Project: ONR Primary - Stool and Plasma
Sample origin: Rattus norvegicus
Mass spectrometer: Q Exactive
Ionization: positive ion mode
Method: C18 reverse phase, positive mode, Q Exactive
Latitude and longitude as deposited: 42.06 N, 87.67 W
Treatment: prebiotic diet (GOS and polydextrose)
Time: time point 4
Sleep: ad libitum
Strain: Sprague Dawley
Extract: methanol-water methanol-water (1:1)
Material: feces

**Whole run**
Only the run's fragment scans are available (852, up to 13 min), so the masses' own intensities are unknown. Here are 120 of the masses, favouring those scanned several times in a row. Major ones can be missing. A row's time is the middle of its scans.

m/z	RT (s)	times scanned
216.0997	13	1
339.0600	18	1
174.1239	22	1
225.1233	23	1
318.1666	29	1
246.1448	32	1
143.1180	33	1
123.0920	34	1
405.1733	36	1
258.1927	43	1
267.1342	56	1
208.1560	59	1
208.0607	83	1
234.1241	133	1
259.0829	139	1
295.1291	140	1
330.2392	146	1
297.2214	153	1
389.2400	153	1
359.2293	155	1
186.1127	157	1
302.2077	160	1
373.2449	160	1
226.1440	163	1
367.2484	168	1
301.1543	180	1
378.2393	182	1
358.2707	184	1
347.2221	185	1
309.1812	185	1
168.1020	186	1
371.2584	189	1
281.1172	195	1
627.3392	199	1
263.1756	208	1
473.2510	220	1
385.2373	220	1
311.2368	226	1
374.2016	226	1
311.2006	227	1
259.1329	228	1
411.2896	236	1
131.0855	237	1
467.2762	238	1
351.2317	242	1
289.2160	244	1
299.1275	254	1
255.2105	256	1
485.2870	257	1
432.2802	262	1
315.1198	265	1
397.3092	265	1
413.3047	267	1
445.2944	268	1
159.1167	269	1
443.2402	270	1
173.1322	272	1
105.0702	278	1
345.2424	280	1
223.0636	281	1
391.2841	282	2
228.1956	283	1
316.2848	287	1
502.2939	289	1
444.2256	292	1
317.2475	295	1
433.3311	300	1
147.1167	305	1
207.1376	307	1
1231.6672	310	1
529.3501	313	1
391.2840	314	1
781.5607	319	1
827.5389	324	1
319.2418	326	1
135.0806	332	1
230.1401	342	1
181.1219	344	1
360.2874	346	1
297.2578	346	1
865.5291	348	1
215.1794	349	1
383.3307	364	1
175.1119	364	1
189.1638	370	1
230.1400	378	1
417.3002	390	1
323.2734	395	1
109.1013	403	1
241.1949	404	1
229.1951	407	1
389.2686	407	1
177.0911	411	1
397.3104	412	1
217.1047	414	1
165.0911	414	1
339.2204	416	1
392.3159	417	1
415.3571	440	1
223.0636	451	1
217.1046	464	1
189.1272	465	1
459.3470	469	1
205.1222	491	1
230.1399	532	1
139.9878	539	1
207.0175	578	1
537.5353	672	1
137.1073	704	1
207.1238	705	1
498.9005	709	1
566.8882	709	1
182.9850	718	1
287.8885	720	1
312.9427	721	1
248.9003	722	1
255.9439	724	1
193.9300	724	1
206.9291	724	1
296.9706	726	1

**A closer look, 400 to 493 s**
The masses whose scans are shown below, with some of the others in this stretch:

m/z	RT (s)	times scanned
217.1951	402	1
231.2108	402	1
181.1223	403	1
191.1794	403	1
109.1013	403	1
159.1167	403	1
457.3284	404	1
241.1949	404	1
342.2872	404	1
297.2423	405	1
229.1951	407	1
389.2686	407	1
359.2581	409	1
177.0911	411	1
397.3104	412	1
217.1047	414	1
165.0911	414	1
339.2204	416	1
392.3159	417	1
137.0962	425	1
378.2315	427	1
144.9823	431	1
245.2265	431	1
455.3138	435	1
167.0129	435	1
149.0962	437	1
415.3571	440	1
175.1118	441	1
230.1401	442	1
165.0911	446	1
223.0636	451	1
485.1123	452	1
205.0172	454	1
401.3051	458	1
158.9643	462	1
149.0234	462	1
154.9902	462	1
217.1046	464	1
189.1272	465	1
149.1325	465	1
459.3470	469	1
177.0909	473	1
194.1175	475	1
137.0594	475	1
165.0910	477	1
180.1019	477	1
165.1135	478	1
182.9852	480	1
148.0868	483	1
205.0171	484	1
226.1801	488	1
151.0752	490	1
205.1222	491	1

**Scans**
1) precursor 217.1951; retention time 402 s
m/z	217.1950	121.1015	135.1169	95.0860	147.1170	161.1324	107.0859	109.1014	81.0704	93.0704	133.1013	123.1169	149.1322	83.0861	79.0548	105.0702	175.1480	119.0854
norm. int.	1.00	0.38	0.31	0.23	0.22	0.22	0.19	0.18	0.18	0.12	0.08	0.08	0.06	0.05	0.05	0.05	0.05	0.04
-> Ion formula C16H25+; adduct and structure open. Confidence 1.00.
Assigned peaks: 217.1950 = precursor; 175.1480 = C13H19+ (loss of C3H6); 161.1324 = C12H17+ (loss of C4H8); 149.1322 = C11H17+ (loss of C5H8); 147.1170 = C11H15+ (loss of C5H10); 135.1169 = C10H15+ (loss of C6H10); 133.1013 = C10H13+ (loss of C6H12); 123.1169 = C9H15+ (loss of C7H10); 121.1015 = C9H13+ (loss of C7H12); 119.0854 = C9H11+ (loss of C7H14); 109.1014 = C8H13+; 107.0859 = C8H11+; 105.0702 = C8H9+; 95.0860 = C7H11+; 93.0704 = C7H9+; 83.0861 = C6H11+; 81.0704 = C6H9+; 79.0548 = C6H7+

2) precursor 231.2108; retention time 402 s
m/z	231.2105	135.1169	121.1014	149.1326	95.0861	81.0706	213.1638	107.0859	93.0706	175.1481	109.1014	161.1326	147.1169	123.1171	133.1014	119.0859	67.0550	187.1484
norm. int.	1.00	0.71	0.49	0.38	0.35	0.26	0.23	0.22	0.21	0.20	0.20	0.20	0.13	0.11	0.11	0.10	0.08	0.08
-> Ion formula C17H27+; adduct and structure open. Confidence 1.00.
Assigned peaks: 231.2105 = precursor; 187.1484 = C14H19+ (loss of C3H8); 175.1481 = C13H19+ (loss of C4H8); 161.1326 = C12H17+ (loss of C5H10); 149.1326 = C11H17+ (loss of C6H10); 147.1169 = C11H15+ (loss of C6H12); 135.1169 = C10H15+ (loss of C7H12); 133.1014 = C10H13+ (loss of C7H14); 123.1171 = C9H15+; 121.1014 = C9H13+; 119.0859 = C9H11+; 109.1014 = C8H13+; 107.0859 = C8H11+; 95.0861 = C7H11+; 93.0706 = C7H9+; 81.0706 = C6H9+; 67.0550 = C5H7+
Chance of each structure for C17H28O [M+H-H2O]+: OC1(C2CCC3CCCCC3C2)C2CCCCC21 11%; 8-(cyclohepten-1-yl)spiro[4.5]decan-8-ol, OC1(C2=CCCCCC2)CCC2(CCCC2)CC1 5%; di(cycloocten-1-yl)methanol, OC(C1=CCCCCCC1)C1=CCCCCCC1 4%; not listed 80%

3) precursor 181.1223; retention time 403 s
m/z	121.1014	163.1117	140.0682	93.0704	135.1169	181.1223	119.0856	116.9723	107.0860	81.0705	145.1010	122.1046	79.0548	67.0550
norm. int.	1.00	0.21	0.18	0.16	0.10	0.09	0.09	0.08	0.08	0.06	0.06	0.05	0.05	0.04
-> Ion formula C11H17O2+; adduct and structure open. Confidence 1.00.
Assigned peaks: 181.1223 = precursor; 163.1117 = C11H15O+ (loss of H2O); 145.1010 = C11H13+ (loss of 2 H2O); 135.1169 = C10H15+ (loss of CH2O2); 121.1014 = C9H13+ (loss of C2H4O2); 119.0856 = C9H11+ (loss of C2H6O2); 107.0860 = C8H11+ (loss of C3H6O2); 93.0704 = C7H9+ (loss of C4H8O2); 81.0705 = C6H9+; 79.0548 = C6H7+

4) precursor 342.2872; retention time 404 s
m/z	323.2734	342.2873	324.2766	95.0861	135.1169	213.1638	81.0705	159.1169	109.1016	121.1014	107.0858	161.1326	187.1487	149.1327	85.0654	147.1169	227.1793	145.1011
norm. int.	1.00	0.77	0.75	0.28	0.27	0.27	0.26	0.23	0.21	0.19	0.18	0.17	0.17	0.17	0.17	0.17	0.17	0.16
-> Ion formula C24H37O+; adduct and structure open. Confidence 0.90. Class: Steroids and steroid derivatives. The selected precursor is its M+1 isotope peak.

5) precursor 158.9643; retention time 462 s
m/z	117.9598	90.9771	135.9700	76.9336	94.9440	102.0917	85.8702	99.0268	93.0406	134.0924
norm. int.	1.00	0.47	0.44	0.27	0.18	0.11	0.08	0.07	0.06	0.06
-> Likely salt cluster ion. Confidence 0.80.

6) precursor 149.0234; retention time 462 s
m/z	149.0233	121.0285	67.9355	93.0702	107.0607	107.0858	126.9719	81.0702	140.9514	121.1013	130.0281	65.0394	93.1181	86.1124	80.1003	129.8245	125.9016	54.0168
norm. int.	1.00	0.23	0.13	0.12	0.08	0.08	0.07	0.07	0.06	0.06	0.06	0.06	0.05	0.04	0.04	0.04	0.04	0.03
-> Best ion formula, uncertain: C8H5O3+.

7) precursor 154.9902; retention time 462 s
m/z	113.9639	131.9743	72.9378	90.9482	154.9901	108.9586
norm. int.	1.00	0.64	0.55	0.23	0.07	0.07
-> Likely inorganic or metal-containing ion. Confidence 0.80.

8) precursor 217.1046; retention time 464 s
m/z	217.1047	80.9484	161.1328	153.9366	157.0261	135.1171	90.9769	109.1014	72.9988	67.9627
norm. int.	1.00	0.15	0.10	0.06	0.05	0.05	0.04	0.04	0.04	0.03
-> Likely inorganic or metal-containing ion. This scan alone may not settle the call. Confidence 0.78.

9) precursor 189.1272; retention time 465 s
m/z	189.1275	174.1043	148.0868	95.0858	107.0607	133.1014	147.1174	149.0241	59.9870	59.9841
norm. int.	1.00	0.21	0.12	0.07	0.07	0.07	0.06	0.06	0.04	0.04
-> Best ion formula, uncertain: C13H17O+. Confidence 0.81.
Assigned peaks: 189.1275 = precursor; 174.1043 = C12H14O+•; 147.1174 = C11H15+ (loss of C2H2O); 133.1014 = C10H13+ (loss of C3H4O); 95.0858 = C7H11+ (loss of C6H6O)

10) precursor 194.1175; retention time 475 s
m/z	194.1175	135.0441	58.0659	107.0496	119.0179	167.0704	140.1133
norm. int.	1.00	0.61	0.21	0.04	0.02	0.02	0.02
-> [M]+ of C11H16NO2; best candidate, uncertain: (4-carboxyphenyl)methyl-trimethylazanium, C[N+](C)(C)Cc1ccc(C(=O)O)cc1. Confidence 0.58.
Assigned peaks: 194.1175 = precursor; 135.0441 = C8H7O2+ (loss of C3H9N); 107.0496 = C7H7O+ (loss of C4H9NO); 58.0659 = C3H8N+
Chance of each structure for C11H16NO2 [M]+: (4-carboxyphenyl)methyl-trimethylazanium, C[N+](C)(C)Cc1ccc(C(=O)O)cc1 58%; (3-carboxyphenyl)methyl-trimethylazanium, C[N+](C)(C)Cc1cccc(C(=O)O)c1 6%; not listed 36%

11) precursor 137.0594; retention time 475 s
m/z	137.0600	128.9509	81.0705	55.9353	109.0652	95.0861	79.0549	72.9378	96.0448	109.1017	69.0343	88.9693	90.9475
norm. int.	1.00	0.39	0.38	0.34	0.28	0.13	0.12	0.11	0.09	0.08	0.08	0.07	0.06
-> Ion formula C8H9O2+; adduct and structure open.

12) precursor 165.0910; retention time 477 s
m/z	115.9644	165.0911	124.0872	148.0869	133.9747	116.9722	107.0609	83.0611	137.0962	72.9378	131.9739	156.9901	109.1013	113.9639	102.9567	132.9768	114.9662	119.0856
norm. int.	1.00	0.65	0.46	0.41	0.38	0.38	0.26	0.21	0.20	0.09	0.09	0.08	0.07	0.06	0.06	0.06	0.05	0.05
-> Best ion formula, uncertain: C10H13O2+. Some main peaks are unassigned, so the spectrum may be mixed.

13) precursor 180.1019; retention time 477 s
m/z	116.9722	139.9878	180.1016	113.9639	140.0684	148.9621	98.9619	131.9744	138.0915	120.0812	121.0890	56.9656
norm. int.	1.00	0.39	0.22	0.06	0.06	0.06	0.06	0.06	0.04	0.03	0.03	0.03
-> Likely inorganic or metal-containing ion. Confidence 0.80.

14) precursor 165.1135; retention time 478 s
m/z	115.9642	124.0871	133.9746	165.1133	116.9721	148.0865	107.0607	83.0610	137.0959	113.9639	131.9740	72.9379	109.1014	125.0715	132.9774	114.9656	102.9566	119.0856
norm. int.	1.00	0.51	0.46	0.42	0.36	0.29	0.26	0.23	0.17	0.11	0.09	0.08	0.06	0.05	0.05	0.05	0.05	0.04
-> Best ion formula, uncertain: C8H13N4+.

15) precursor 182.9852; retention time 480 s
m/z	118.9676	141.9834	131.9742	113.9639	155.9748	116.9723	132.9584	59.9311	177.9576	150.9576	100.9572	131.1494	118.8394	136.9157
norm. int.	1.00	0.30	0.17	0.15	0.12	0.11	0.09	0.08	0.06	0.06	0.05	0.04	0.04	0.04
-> Likely inorganic or metal-containing ion. Confidence 0.80.

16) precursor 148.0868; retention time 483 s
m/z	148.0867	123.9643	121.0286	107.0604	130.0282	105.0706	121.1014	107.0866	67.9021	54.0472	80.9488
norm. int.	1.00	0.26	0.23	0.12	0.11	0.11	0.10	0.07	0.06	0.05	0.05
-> Ion formula C8H10N3+; adduct and structure open. This scan alone may not settle the call.

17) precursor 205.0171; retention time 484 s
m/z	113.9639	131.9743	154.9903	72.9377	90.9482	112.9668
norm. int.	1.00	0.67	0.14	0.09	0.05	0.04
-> Likely inorganic or metal-containing ion. Confidence 0.80.

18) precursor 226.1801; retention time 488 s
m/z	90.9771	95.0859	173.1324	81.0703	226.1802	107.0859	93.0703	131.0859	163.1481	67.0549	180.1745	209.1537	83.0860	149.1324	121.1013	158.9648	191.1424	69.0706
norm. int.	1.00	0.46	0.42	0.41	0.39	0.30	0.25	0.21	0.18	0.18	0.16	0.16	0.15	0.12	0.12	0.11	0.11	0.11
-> Ion formula C13H24NO2+; adduct and structure open. Confidence 1.00.
Assigned peaks: 226.1802 = precursor; 209.1537 = C13H21O2+ (loss of NH3); 191.1424 = C13H19O+ (loss of H2O + NH3); 180.1745 = C12H22N+ (loss of CH2O2); 173.1324 = C13H17+ (loss of 2 H2O + NH3); 163.1481 = C12H19+ (loss of CH5NO2); 149.1324 = C11H17+ (loss of C2H7NO2); 131.0859 = C10H11+; 121.1013 = C9H13+; 107.0859 = C8H11+; 95.0859 = C7H11+; 93.0703 = C7H9+; 83.0860 = C6H11+; 81.0703 = C6H9+; 69.0706 = C5H9+; 67.0549 = C5H7+

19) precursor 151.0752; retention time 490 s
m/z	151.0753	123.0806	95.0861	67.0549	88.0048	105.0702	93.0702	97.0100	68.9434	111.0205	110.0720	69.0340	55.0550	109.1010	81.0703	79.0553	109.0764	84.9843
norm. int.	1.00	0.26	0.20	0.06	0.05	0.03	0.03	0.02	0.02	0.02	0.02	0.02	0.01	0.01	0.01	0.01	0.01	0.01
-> C9H11O2+; most likely C9H10O2 as [M+H]+. No structure assigned. Confidence 0.70.
Assigned peaks: 151.0753 = precursor; 123.0806 = C8H11O+ (loss of CO); 105.0702 = C8H9+ (loss of CH2O2); 95.0861 = C7H11+ (loss of C2O2); 93.0702 = C7H9+ (loss of C2H2O2); 81.0703 = C6H9+ (loss of C3H2O2); 79.0553 = C6H7+ (loss of C3H4O2); 69.0340 = C4H5O+ (loss of C5H6O); 67.0549 = C5H7+ (loss of C4H4O2); 55.0550 = C4H7+ (loss of C5H4O2)
Chance of each structure for C9H10O2 [M+H]+: 2-Ethyl-4-(2-furanyl)-2-propenal, CCC(C=O)=Cc1ccco1 12%; 2-methyl-3-(3-methylfuran-2-yl)prop-2-enal, CC(C=O)=Cc1occc1C 6%; not listed 82%

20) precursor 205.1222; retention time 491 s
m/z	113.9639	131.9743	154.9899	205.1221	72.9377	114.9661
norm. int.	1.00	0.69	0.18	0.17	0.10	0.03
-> Likely inorganic or metal-containing ion. Confidence 0.80.

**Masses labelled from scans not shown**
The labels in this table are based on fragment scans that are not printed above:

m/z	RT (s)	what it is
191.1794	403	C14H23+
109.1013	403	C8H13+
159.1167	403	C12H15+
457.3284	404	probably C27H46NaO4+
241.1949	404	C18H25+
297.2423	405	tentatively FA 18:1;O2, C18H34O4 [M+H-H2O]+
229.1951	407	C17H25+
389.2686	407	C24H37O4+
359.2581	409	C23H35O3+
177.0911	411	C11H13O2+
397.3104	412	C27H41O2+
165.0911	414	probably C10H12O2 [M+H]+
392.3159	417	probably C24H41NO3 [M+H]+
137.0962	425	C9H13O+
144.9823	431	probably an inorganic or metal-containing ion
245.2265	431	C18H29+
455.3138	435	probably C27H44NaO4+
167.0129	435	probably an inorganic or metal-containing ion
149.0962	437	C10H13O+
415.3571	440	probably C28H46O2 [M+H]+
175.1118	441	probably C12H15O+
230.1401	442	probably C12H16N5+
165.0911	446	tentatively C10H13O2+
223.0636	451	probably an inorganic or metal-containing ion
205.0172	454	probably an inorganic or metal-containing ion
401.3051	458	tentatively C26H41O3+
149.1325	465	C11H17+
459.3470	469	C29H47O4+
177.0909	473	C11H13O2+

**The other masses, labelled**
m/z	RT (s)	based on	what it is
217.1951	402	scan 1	C16H25+
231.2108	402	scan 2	C17H27+
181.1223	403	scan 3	C11H17O2+
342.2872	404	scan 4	perhaps an isotope peak of C24H37O+
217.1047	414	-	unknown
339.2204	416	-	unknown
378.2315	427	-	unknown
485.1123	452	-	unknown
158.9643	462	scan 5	probably a salt cluster ion
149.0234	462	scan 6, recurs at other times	tentatively C8H5O3+ (perhaps background, or a peak's tail)
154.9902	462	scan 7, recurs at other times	probably an inorganic or metal-containing ion (perhaps background, or a peak's tail)
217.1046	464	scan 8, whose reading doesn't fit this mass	unknown
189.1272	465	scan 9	tentatively C13H17O+
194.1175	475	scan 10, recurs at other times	tentatively (4-carboxyphenyl)methyl-trimethylazanium, C11H16NO2 [M]+, usually a lab contaminant (perhaps background, or a peak's tail)
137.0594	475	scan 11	probably C8H9O2+
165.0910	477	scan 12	tentatively C10H13O2+ (the spectrum may be mixed)
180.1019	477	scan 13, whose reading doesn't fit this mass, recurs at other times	unknown (perhaps background, or a peak's tail)
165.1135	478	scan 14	tentatively C8H13N4+
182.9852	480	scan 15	probably an inorganic or metal-containing ion
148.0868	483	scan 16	probably C8H10N3+
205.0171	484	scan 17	probably an inorganic or metal-containing ion
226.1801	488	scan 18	C13H24NO2+
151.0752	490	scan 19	probably C9H10O2 [M+H]+
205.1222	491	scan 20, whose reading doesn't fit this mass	unknown